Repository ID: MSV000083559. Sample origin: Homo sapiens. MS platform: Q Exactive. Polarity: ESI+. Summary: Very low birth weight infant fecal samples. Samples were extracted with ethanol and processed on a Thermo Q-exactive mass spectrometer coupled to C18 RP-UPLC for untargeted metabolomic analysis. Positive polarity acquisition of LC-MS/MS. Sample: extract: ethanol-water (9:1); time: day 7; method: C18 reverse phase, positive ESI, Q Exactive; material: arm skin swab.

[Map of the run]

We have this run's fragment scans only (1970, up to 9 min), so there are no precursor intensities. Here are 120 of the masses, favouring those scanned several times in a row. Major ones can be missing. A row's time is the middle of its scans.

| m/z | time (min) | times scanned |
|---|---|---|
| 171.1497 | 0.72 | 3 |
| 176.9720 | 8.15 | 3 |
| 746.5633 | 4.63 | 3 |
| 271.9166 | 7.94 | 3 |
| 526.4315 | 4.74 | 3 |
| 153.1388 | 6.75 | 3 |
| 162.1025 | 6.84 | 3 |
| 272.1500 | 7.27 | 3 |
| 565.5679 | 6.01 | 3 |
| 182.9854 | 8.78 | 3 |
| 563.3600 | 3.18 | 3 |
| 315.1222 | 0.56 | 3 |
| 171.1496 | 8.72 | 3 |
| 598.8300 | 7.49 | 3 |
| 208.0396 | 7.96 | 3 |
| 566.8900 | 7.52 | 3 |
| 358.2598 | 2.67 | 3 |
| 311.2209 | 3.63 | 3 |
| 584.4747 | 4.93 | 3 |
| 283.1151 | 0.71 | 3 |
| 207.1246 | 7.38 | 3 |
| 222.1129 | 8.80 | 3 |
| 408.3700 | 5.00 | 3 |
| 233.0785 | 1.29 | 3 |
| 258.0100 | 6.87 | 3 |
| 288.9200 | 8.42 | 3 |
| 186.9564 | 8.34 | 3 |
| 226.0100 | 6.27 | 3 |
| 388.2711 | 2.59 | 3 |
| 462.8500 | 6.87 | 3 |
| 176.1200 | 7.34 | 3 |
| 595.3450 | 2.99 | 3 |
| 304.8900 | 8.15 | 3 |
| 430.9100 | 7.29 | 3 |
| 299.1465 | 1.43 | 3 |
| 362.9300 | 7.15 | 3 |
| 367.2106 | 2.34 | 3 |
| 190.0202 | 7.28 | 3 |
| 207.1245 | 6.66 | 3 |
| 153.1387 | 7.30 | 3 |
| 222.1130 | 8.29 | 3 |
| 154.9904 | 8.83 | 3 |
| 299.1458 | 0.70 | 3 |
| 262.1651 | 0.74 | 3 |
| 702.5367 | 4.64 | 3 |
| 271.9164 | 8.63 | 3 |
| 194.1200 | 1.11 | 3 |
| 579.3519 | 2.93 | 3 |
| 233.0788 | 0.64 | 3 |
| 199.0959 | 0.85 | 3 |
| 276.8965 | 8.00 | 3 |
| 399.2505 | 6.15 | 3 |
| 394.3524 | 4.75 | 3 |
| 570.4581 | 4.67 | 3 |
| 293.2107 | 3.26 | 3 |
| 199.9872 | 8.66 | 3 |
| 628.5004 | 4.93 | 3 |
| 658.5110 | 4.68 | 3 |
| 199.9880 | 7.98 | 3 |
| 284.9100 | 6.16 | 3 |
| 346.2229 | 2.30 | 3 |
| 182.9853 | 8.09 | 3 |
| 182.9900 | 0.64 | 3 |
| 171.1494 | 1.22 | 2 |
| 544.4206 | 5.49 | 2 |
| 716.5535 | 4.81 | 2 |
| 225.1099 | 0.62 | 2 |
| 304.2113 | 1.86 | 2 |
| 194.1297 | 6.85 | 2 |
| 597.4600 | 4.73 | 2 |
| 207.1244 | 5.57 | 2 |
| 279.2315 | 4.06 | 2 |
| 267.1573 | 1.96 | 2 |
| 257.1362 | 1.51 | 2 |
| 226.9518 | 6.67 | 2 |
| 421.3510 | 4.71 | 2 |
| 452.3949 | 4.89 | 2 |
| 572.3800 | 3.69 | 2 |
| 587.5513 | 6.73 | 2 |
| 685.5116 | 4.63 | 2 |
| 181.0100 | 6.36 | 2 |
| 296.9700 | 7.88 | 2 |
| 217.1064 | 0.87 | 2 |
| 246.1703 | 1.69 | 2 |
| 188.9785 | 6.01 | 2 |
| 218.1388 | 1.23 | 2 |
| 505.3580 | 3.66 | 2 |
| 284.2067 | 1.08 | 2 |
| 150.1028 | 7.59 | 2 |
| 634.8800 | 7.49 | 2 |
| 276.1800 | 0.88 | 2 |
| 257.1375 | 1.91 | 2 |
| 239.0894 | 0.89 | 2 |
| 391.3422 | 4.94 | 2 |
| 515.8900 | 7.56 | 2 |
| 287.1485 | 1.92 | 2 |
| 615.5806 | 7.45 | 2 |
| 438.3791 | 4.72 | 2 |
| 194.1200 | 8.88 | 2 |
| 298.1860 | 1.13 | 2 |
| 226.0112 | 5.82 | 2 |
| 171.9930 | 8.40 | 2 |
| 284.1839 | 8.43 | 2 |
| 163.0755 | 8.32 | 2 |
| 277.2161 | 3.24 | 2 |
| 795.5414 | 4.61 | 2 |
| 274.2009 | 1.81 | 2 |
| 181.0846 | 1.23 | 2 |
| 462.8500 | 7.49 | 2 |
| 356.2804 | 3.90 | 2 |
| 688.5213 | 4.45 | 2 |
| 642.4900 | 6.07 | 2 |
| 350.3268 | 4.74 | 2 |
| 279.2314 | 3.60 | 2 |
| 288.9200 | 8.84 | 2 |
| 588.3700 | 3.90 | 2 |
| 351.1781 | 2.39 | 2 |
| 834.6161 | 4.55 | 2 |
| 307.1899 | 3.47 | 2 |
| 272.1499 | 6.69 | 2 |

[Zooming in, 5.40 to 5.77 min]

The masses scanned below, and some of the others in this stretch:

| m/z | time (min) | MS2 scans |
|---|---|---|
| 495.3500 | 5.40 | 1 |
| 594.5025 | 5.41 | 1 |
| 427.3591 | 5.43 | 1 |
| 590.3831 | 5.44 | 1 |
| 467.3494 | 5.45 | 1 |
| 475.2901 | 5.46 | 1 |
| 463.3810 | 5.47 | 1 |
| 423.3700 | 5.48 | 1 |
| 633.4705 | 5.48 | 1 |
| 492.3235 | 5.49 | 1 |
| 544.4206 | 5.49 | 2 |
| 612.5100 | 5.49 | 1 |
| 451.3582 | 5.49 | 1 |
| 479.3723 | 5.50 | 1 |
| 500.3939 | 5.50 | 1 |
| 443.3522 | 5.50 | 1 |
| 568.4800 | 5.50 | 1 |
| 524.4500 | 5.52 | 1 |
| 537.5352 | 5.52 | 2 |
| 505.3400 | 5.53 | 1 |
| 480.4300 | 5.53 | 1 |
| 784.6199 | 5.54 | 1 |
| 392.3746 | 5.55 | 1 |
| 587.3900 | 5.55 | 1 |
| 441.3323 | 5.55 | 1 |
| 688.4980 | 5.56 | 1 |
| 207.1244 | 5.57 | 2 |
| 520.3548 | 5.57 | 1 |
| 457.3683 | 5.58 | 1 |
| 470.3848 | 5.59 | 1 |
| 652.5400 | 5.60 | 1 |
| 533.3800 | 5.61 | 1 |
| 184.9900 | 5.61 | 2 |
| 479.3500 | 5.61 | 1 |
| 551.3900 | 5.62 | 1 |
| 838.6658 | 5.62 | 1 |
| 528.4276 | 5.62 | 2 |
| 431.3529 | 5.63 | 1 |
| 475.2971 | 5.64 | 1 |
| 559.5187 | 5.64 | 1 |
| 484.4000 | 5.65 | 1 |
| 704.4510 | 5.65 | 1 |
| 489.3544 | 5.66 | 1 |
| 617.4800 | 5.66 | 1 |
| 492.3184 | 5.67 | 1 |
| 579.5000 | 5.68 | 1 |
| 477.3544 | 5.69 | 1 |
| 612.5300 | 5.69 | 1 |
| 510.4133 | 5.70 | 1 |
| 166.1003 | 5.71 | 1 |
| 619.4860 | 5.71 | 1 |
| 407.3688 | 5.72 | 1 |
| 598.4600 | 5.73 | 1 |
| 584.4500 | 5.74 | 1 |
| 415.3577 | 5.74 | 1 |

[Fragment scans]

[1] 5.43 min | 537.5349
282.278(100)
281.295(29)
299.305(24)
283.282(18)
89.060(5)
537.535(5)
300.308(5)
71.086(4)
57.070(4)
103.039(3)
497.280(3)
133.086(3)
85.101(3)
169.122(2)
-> Tentatively N-[2-(hexadecanoylamino)ethyl]hexadecanamide, CCCCCCCCCCCCCCCC(=O)NCCNC(=O)CCCCCCCCCCCCCCC or a related isomer (C34H68N2O2, [M+H]+). (p = 0.67). Class: Fatty Acyls.
Annotated peaks:
71.086 C5H11+
281.295 C18H37N2+
282.278 C18H36NO+
299.305 C18H39N2O+
537.535 C34H69N2O2+ precursor

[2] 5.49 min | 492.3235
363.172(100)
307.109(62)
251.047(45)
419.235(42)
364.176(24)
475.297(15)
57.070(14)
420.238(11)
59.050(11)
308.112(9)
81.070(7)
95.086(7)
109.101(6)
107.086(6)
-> [M+NH4]+ of C28H43O4P; best candidate, uncertain: bis(2,4-ditert-butylphenyl) hydrogen phosphate, CC(C)(C)c1ccc(OP(=O)(O)Oc2ccc(C(C)(C)C)cc2C(C)(C)C)c(C(C)(C)C)c1. (p = 0.62). Class: Organic phosphoric acids and derivatives.
Annotated peaks:
57.070 C4H9+
59.050 C3H7O+
81.070 C6H9+
95.086 C7H11+
107.086 C8H11+
109.101 C8H13+
251.047 C12H12O4P+
307.109 C16H20O4P+
363.172 C20H28O4P+
419.235 C24H36O4P+
475.297 C28H44O4P+
Candidates for C28H43O4P [M+NH4]+, with the chance of each:
bis(2,4-ditert-butylphenyl) hydrogen phosphate, CC(C)(C)c1ccc(OP(=O)(O)Oc2ccc(C(C)(C)C)cc2C(C)(C)C)c(C(C)(C)C)c1, p=0.62
bis(2,6-ditert-butylphenyl) hydrogen phosphate, CC(C)(C)c1cccc(C(C)(C)C)c1OP(=O)(O)Oc1c(C(C)(C)C)cccc1C(C)(C)C, p=0.04
bis(3,5-ditert-butylphenyl) hydrogen phosphate, CC(C)(C)c1cc(OP(=O)(O)Oc2cc(C(C)(C)C)cc(C(C)(C)C)c2)cc(C(C)(C)C)c1, p=0.03
something else, p=0.31

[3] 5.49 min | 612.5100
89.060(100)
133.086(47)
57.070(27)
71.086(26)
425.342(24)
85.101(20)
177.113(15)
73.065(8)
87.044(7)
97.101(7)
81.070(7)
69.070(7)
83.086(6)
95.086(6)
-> Ion C32H70NO9+, likely [M+NH4]+ of C32H66O9; structure open. (p = 0.85).
Annotated peaks:
57.070 C4H9+
69.070 C5H9+
71.086 C5H11+
73.065 C4H9O+
81.070 C6H9+
83.086 C6H11+
85.101 C6H13+
87.044 C4H7O2+
95.086 C7H11+
97.101 C7H13+
Candidates for C32H66O9 [M+NH4]+, with the chance of each:
CCCCCCCCCCCCCCCCOCCOCCOCCOCCOCCOCCOCCOCCO, p=0.47
something else, p=0.53

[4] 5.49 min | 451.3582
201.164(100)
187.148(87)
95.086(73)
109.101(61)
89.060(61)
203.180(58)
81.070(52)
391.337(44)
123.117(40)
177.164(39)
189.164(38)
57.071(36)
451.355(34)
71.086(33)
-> [M+H-H2O]+ of C31H48O3, probably methyl betulonate, C=C(C)C1CCC2(C(=O)OC)CCC3(C)C(CCC4C5(C)CCC(=O)C(C)(C)C5CCC43C)C12. (p = 0.72). Class: Prenol lipids.
Annotated peaks:
57.071 C4H9+
71.086 C5H11+
81.070 C6H9+
95.086 C7H11+
109.101 C8H13+
123.117 C9H15+
177.164 C13H21+
187.148 C14H19+
189.164 C14H21+
201.164 C15H21+
203.180 C15H23+
391.337 C29H43+
451.355 C31H47O2+ precursor
Candidates for C31H48O3 [M+H-H2O]+, with the chance of each:
methyl betulonate, C=C(C)C1CCC2(C(=O)OC)CCC3(C)C(CCC4C5(C)CCC(=O)C(C)(C)C5CCC43C)C12, p=0.72
something else, p=0.28

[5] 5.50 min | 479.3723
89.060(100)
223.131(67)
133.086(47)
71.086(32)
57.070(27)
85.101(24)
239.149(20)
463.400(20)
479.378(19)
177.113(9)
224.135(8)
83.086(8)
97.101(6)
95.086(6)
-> Tentative composition C27H52NaO5+. (p = 0.78).
Annotated peaks:
57.070 C4H9+
71.086 C5H11+
83.086 C6H11+
85.101 C6H13+
95.086 C7H11+
97.101 C7H13+
223.131 C11H20NaO3+

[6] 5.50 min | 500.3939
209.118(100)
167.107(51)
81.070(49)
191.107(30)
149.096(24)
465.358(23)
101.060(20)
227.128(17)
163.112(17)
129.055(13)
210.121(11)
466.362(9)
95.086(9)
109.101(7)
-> Ion C28H54NO6+, likely [M+NH4]+ of C28H50O6; structure open. A better scan would help confirm this. (p = 0.81).
Annotated peaks:
81.070 C6H9+
95.086 C7H11+
101.060 C5H9O2+
109.101 C8H13+
129.055 C6H9O3+
149.096 C10H13O+
163.112 C11H15O+
167.107 C10H15O2+
191.107 C12H15O2+
209.118 C12H17O3+
227.128 C12H19O4+
465.358 C28H49O5+

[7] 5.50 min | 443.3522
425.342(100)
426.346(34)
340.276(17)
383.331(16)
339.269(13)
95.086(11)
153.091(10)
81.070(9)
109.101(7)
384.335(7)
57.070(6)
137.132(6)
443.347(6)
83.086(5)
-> Ion C29H47O3+, likely [M+H]+ of C29H46O3; structure open. (p = 0.83).
Annotated peaks:
57.070 C4H9+
81.070 C6H9+
83.086 C6H11+
95.086 C7H11+
109.101 C8H13+
137.132 C10H17+
153.091 C9H13O2+
339.269 C24H35O+
383.331 C27H43O+
425.342 C29H45O2+
Candidates for C29H46O3 [M+H]+, with the chance of each:
7-Oxocholesteryl acetate, CC(=O)OC1CCC2(C)C(=CC(=O)C3C2CCC2(C)C(C(C)CCCC(C)C)CCC32)C1, p=0.24
CC(=O)C1(O)CCC2(C)C(=CC(=O)C3C2CCC2(C)C(C(C)CCCC(C)C)CCC32)C1, p=0.04
something else, p=0.72

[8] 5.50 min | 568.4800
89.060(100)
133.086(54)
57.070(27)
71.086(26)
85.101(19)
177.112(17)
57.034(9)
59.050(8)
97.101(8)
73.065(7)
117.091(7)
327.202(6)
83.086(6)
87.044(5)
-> Tentatively CCCCCCCCCCCCCCCCOCCOCCOCCOCCOCCOCCOCCO or a related isomer (C30H62O8, [M+NH4]+). (p = 0.64). Class: Organooxygen compounds.
Annotated peaks:
57.034 C3H5O+
57.070 C4H9+
59.050 C3H7O+
71.086 C5H11+
73.065 C4H9O+
83.086 C6H11+
85.101 C6H13+
87.044 C4H7O2+
97.101 C7H13+
117.091 C6H13O2+
327.202 C14H31O8+

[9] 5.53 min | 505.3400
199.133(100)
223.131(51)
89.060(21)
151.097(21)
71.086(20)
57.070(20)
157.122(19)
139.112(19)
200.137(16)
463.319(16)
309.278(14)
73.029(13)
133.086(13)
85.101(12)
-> By mass alone: 89.060 C4H9O2+, 85.101 C6H13+, 73.029 C3H5O2+, 71.086 C5H11+, 57.070 C4H9+.

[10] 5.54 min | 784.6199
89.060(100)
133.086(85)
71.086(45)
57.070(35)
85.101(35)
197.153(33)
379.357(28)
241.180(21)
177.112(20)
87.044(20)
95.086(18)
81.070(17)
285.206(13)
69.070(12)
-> By mass alone: 95.086 C7H11+, 89.060 C4H9O2+, 87.044 C4H7O2+, 85.101 C6H13+, 81.070 C6H9+, 71.086 C5H11+, 69.070 C5H9+, 57.070 C4H9+.

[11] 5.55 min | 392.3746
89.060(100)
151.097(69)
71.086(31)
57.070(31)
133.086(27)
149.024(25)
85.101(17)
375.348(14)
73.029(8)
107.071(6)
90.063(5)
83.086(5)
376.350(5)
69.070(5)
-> Tentatively 2-[2-(2-hexadecoxyethoxy)ethoxy]ethanol, CCCCCCCCCCCCCCCCOCCOCCOCCO or a related isomer (C22H46O4, [M+NH4]+). (p = 0.51).
Annotated peaks:
57.070 C4H9+
69.070 C5H9+
71.086 C5H11+
73.029 C3H5O2+
83.086 C6H11+
85.101 C6H13+
107.071 C4H11O3+
151.097 C6H15O4+
375.348 C22H47O4+

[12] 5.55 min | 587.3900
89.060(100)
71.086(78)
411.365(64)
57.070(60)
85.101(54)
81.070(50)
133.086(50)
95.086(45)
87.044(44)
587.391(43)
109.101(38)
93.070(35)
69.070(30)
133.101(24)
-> Ranked ion formulas (unconfirmed): C35H55O7+ 0.08. By mass alone: 133.101 C10H13+, 109.101 C8H13+, 95.086 C7H11+, 93.070 C7H9+, 89.060 C4H9O2+, 87.044 C4H7O2+, 85.101 C6H13+, 81.070 C6H9+, 71.086 C5H11+, 69.070 C5H9+, 57.070 C4H9+.

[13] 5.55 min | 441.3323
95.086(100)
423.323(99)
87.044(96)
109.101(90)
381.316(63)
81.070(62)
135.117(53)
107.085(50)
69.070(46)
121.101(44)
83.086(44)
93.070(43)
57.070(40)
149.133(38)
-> Ranked ion formulas (unconfirmed): C24H45N2O5+ 0.83. The first would be C24H44N2O5 as [M+H]+. Assuming C24H45N2O5+: fragment formulas: 423.323 C24H43N2O4+, 149.133 C11H17+, 135.117 C10H15+, 121.101 C9H13+, 109.101 C8H13+, 107.085 C8H11+, 95.086 C7H11+, 93.070 C7H9+, 87.044 C4H7O2+, 83.086 C6H11+, 81.070 C6H9+, 69.070 C5H9+, 57.070 C4H9+. Neutral losses: H2O to 423.323.

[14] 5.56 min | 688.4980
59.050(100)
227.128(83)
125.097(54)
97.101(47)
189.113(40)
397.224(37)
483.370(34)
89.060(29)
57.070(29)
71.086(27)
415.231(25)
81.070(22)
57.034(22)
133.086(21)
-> Tentative composition C37H70NO10+.
Annotated peaks:
57.034 C3H5O+
57.070 C4H9+
59.050 C3H7O+
71.086 C5H11+
81.070 C6H9+
97.101 C7H13+
125.097 C8H13O+
189.113 C9H17O4+
227.128 C12H19O4+
415.231 C21H35O8+
483.370 C28H51O6+

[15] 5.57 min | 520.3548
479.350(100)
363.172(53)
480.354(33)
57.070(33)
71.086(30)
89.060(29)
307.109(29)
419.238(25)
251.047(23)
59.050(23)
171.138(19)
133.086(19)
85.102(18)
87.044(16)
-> Tentative composition C30H51NO4P+. A better scan would help confirm this. (p = 0.71).
Annotated peaks:
57.070 C4H9+
59.050 C3H7O+
71.086 C5H11+
85.102 C6H13+
251.047 C12H12O4P+
307.109 C16H20O4P+
363.172 C20H28O4P+
419.238 C24H36O4P+

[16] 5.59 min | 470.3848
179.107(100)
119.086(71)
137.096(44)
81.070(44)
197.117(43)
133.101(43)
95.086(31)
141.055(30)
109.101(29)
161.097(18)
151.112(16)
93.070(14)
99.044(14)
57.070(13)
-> Ranked ion formulas (unconfirmed): C27H52NO5+ 0.75. Assuming C27H52NO5+: fragment formulas: 197.117 C11H17O3+, 179.107 C11H15O2+, 161.097 C11H13O+, 151.112 C10H15O+, 141.055 C7H9O3+, 137.096 C9H13O+, 133.101 C10H13+, 119.086 C9H11+, 109.101 C8H13+, 99.044 C5H7O2+, 95.086 C7H11+, 93.070 C7H9+, 81.070 C6H9+, 57.070 C4H9+.

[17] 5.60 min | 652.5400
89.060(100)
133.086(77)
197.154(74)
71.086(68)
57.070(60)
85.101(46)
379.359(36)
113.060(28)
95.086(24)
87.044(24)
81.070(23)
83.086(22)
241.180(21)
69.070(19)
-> By mass alone: 95.086 C7H11+, 89.060 C4H9O2+, 87.044 C4H7O2+, 85.101 C6H13+, 83.086 C6H11+, 81.070 C6H9+, 71.086 C5H11+, 69.070 C5H9+, 57.070 C4H9+.

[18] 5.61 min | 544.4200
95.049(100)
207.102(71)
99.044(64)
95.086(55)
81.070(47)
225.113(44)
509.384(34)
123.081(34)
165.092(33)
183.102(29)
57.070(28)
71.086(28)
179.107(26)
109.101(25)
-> Ion C30H58NO7+, likely [M+NH4]+ of C30H54O7; structure open. (p = 0.84).
Annotated peaks:
57.070 C4H9+
71.086 C5H11+
81.070 C6H9+
95.049 C6H7O+
95.086 C7H11+
99.044 C5H7O2+
109.101 C8H13+
123.081 C8H11O+
165.092 C10H13O2+
179.107 C11H15O2+
183.102 C10H15O3+
207.102 C12H15O3+
225.113 C12H17O4+
509.384 C30H53O6+

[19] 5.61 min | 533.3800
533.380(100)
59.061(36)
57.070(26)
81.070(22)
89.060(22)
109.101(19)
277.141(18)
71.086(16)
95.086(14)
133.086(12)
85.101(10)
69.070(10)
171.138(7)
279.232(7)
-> Tentative composition C30H54NaO6+. (p = 0.59).
Annotated peaks:
57.070 C4H9+
69.070 C5H9+
71.086 C5H11+
81.070 C6H9+
85.101 C6H13+
95.086 C7H11+
109.101 C8H13+
171.138 C10H19O2+
277.141 C14H22NaO4+
279.232 C18H31O2+
533.380 C30H54NaO6+ precursor

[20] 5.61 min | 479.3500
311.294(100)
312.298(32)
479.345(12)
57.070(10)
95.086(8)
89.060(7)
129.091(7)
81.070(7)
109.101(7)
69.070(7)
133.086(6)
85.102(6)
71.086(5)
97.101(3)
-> Ion C30H48NaO3+, likely [M+Na]+ of C30H48O3; structure open. A better scan would help confirm this. (p = 0.87).
Annotated peaks:
57.070 C4H9+
69.070 C5H9+
71.086 C5H11+
81.070 C6H9+
85.102 C6H13+
95.086 C7H11+
109.101 C8H13+
129.091 C7H13O2+
311.294 C20H39O2+
479.345 C30H48NaO3+ precursor
Candidates for C30H48O3 [M+Na]+, with the chance of each:
Testosterone undecanoate, CCCCCCCCCCC(=O)OC1CCC2C3CCC4=CC(=O)CCC4(C)C3CCC12C, p=0.34
Nandrolone laurate, CCCCCCCCCCCC(=O)OC1CCC2C3CCC4=CC(=O)CCC4C3CCC12C, p=0.18
CC(=CCC(=O)C1=C(C)C(=O)C(C)=C(C)C1=O)CCCC(C)CCCC(C)CCCC(C)C, p=0.06
CC(C)CCCC(C)C1CCC2C3CCC4CC5(CCC4(C)C3CCC12C)CC(=O)OC5=O, p=0.03
something else, p=0.39

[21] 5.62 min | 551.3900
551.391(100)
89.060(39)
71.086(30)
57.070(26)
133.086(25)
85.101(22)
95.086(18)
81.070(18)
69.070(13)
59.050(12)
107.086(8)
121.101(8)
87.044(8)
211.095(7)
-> Tentative composition C30H56NaO7+. This ion alone may not settle the call. (p = 0.56).
Annotated peaks:
57.070 C4H9+
59.050 C3H7O+
69.070 C5H9+
71.086 C5H11+
81.070 C6H9+
85.101 C6H13+
87.044 C4H7O2+
95.086 C7H11+
107.086 C8H11+
121.101 C9H13+
211.095 C9H16NaO4+
551.391 C30H56NaO7+ precursor

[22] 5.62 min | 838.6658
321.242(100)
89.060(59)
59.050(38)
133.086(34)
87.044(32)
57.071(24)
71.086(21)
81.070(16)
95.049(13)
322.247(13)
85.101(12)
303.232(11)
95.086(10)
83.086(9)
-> By mass alone: 95.086 C7H11+, 89.060 C4H9O2+, 87.044 C4H7O2+, 85.101 C6H13+, 83.086 C6H11+, 81.070 C6H9+, 71.086 C5H11+, 59.050 C3H7O+, 57.071 C4H9+.

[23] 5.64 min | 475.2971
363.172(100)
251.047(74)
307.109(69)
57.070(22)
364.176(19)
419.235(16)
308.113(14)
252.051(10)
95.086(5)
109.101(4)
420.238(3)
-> Ion C28H44O4P+, likely [M+H]+ of C28H43O4P; structure open. (p = 0.89). Class: Organic phosphoric acids and derivatives.
Annotated peaks:
57.070 C4H9+
95.086 C7H11+
251.047 C12H12O4P+
307.109 C16H20O4P+
363.172 C20H28O4P+
419.235 C24H36O4P+

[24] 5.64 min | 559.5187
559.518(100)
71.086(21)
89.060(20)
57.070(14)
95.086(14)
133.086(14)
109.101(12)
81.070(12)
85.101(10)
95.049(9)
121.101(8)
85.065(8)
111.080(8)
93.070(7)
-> Tentative composition C34H68N2NaO2+. This ion alone may not settle the call. (p = 0.69).
Annotated peaks:
57.070 C4H9+
71.086 C5H11+
81.070 C6H9+
85.065 C5H9O+
85.101 C6H13+
93.070 C7H9+
95.049 C6H7O+
95.086 C7H11+
109.101 C8H13+
111.080 C7H11O+
121.101 C9H13+
559.518 C34H68N2NaO2+ precursor

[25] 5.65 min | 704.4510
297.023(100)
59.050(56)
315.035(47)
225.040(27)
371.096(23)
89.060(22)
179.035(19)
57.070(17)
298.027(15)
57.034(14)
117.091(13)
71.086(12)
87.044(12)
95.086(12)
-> Ranked ion formulas (unconfirmed): C36H67NO10P+ 0.21. By mass alone: 95.086 C7H11+, 89.060 C4H9O2+, 87.044 C4H7O2+, 71.086 C5H11+, 59.050 C3H7O+, 57.070 C4H9+, 57.034 C3H5O+.

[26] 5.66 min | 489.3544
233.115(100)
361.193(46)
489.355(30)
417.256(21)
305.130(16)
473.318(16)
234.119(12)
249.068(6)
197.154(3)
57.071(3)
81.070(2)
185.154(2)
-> Ion formula C28H50NaO5+; adduct and structure open. A better scan would help confirm this.

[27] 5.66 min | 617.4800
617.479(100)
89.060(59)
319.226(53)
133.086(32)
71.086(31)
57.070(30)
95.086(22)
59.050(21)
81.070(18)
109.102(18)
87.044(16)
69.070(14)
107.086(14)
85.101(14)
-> Tentative composition C36H66NaO6+.
Annotated peaks:
57.070 C4H9+
59.050 C3H7O+
69.070 C5H9+
71.086 C5H11+
81.070 C6H9+
85.101 C6H13+
87.044 C4H7O2+
95.086 C7H11+
107.086 C8H11+
109.102 C8H13+
617.479 C36H66NaO6+ precursor

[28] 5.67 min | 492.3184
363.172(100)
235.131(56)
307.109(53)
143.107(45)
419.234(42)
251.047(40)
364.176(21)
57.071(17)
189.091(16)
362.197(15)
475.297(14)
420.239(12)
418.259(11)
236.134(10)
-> By mass alone: 57.071 C4H9+.

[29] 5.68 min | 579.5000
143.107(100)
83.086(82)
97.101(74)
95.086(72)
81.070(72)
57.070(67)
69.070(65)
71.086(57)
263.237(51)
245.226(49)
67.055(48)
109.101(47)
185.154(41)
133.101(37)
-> Precursor ion composition C36H67O5+; no structure assigned.
Annotated peaks:
57.070 C4H9+
67.055 C5H7+
69.070 C5H9+
71.086 C5H11+
81.070 C6H9+
83.086 C6H11+
95.086 C7H11+
97.101 C7H13+
109.101 C8H13+
133.101 C10H13+
143.107 C8H15O2+
185.154 C11H21O2+
245.226 C18H29+
263.237 C18H31O+

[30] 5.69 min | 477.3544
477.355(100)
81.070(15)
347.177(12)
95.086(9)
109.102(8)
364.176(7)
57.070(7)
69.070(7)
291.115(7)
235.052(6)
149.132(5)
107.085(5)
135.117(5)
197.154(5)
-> Tentative composition C27H50NaO5+. A better scan would help confirm this. (p = 0.87).
Annotated peaks:
57.070 C4H9+
69.070 C5H9+
81.070 C6H9+
95.086 C7H11+
107.085 C8H11+
109.102 C8H13+
135.117 C10H15+
149.132 C11H17+
197.154 C12H21O2+
477.355 C27H50NaO5+ precursor

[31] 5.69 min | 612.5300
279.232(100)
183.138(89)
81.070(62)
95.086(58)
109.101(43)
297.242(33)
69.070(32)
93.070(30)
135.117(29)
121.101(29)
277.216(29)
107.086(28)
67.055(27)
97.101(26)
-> By mass alone: 135.117 C10H15+, 121.101 C9H13+, 109.101 C8H13+, 107.086 C8H11+, 97.101 C7H13+, 95.086 C7H11+, 93.070 C7H9+, 81.070 C6H9+, 69.070 C5H9+, 67.055 C5H7+.

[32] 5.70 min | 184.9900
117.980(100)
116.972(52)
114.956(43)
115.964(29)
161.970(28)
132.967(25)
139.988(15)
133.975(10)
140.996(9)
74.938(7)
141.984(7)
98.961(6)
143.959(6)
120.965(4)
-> Reads as inorganic or metal-containing ion. (p = 0.80)

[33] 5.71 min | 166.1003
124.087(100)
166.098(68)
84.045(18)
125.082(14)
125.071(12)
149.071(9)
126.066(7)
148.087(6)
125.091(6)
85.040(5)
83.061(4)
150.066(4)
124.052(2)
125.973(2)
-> Ion C8H12N3O+, likely [M+H]+ of C8H11N3O; structure open. (p = 0.80).
Annotated peaks:
83.061 C4H7N2+
84.045 C4H6NO+
85.040 C3H5N2O+
124.087 C6H10N3+
125.071 C6H9N2O+
126.066 C5H8N3O+
148.087 C8H10N3+
149.071 C8H9N2O+
166.098 C8H12N3O+ precursor
Candidates for C8H11N3O [M+H]+, with the chance of each:
CC(=O)Nc1ccc(C)c(N)n1 (in silico), p=0.08
N-(2,4-diaminophenyl)acetamide, CC(=O)Nc1ccc(N)cc1N, p=0.08
CC(=O)Nc1nc(N)ccc1C (in silico), p=0.04
CC(=O)Nc1cc(C)cc(N)n1 (in silico), p=0.04
something else, p=0.76

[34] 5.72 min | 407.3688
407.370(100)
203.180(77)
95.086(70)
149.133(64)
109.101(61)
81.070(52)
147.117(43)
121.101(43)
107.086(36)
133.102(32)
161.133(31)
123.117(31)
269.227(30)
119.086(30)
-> Ion formula C30H47+; adduct and structure open. (p = 0.97).
Annotated peaks:
81.070 C6H9+
95.086 C7H11+
107.086 C8H11+
109.101 C8H13+
119.086 C9H11+
121.101 C9H13+
123.117 C9H15+
133.102 C10H13+
147.117 C11H15+
149.133 C11H17+
161.133 C12H17+
203.180 C15H23+
269.227 C20H29+
407.370 C30H47+ precursor

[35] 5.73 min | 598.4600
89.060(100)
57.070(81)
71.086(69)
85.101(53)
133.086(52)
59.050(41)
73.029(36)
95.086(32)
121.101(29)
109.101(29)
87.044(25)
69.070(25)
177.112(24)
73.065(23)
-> By mass alone: 121.101 C9H13+, 109.101 C8H13+, 95.086 C7H11+, 89.060 C4H9O2+, 87.044 C4H7O2+, 85.101 C6H13+, 73.029 C3H5O2+, 71.086 C5H11+, 69.070 C5H9+, 59.050 C3H7O+, 57.070 C4H9+.

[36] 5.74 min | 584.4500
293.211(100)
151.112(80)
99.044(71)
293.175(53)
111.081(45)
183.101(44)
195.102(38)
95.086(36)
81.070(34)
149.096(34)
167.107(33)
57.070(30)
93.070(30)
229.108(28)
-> Tentative composition C33H62NO7+. (p = 0.54).
Annotated peaks:
57.070 C4H9+
81.070 C6H9+
93.070 C7H9+
95.086 C7H11+
99.044 C5H7O2+
111.081 C7H11O+
149.096 C10H13O+
151.112 C10H15O+
167.107 C10H15O2+
183.101 C10H15O3+
195.102 C11H15O3+
229.108 C11H17O5+
293.175 C17H25O4+
293.211 C18H29O3+

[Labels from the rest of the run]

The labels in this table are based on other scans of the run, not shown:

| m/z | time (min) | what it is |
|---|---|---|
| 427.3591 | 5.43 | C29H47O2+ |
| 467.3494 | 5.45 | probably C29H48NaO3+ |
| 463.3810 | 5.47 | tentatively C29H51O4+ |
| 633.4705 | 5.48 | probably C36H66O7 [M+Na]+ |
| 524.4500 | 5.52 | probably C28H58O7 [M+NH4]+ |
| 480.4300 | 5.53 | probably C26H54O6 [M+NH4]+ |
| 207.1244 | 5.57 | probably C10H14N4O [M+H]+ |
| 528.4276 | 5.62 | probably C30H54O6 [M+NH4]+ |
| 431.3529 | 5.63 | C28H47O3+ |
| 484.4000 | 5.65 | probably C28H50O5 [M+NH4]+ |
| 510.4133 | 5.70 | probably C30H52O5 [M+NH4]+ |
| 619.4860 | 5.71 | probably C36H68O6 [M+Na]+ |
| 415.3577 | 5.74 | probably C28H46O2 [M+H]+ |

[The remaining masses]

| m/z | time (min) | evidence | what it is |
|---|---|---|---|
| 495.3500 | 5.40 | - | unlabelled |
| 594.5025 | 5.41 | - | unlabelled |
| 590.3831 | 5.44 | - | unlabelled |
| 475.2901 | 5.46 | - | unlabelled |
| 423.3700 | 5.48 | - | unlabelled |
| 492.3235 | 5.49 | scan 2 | tentatively bis(2,4-ditert-butylphenyl) hydrogen phosphate, C28H43O4P [M+NH4]+, usually a lab contaminant |
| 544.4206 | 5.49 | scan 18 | probably C30H54O7 [M+NH4]+ |
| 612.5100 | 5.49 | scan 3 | probably C32H66O9 [M+NH4]+ |
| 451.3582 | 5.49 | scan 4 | likely methyl betulonate, C31H48O3 [M+H-H2O]+ |
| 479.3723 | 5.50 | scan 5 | tentatively C27H52NaO5+ |
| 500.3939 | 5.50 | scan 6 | probably C28H50O6 [M+NH4]+ |
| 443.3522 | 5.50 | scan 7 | probably C29H46O3 [M+H]+ |
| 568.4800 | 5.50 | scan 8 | tentatively CCCCCCCCCCCCCCCCOCCOCCOCCOCCOCCOCCOCCO or an isomer, C30H62O8 [M+NH4]+, usually a lab contaminant |
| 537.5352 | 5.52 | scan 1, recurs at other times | tentatively N-[2-(hexadecanoylamino)ethyl]hexadecanamide or an isomer, C34H68N2O2 [M+H]+, usually a lab contaminant (perhaps background, or a peak's tail) |
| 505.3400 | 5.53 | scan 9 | unlabelled |
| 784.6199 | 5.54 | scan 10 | unlabelled |
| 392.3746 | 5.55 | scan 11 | tentatively 2-[2-(2-hexadecoxyethoxy)ethoxy]ethanol or an isomer, C22H46O4 [M+NH4]+, usually a lab contaminant |
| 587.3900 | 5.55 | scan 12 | unlabelled |
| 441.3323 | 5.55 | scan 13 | unlabelled |
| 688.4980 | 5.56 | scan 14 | tentatively C37H70NO10+ |
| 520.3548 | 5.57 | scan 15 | tentatively C30H51NO4P+ |
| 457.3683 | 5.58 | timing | probably [M+H]+ of the molecule that gives 479.3500 (C30H48O3) |
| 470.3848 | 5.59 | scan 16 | unlabelled |
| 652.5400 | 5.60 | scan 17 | unlabelled |
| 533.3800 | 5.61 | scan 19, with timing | probably [M+Na]+ of the molecule that gives 528.4276 (C30H54O6) |
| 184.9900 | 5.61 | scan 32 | probably an inorganic or metal-containing ion |
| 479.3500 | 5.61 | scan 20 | probably C30H48O3 [M+Na]+ |
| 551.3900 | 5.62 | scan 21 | tentatively C30H56NaO7+ |
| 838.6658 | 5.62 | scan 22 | unlabelled |
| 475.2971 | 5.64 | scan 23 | probably C28H43O4P [M+H]+ |
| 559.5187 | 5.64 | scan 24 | tentatively C34H68N2NaO2+ |
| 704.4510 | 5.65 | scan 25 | unlabelled |
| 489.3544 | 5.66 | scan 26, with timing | probably [M+Na]+ of the molecule that gives 484.4000 (C28H50O5) |
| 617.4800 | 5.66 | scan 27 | tentatively C36H66NaO6+ |
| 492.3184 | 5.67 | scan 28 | unlabelled |
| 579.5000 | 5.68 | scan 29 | C36H67O5+ |
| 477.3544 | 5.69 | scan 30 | tentatively C27H50NaO5+ |
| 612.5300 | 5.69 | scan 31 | unlabelled |
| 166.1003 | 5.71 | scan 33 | probably C8H11N3O [M+H]+ |
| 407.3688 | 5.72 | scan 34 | C30H47+ |
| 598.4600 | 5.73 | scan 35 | unlabelled |
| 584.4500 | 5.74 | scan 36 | tentatively C33H62NO7+ |

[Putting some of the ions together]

- At 5.61 min, 2 masses probably come from one molecule, C30H48O3: 479.3500 [M+Na]+ and 457.3683 [M+H]+.
- At 5.62 min, 2 masses probably come from one molecule, C30H54O6: 528.4276 [M+NH4]+ and 533.3800 [M+Na]+.
- At 5.65 min, 2 masses probably come from one molecule, C28H50O5: 484.4000 [M+NH4]+ and 489.3544 [M+Na]+.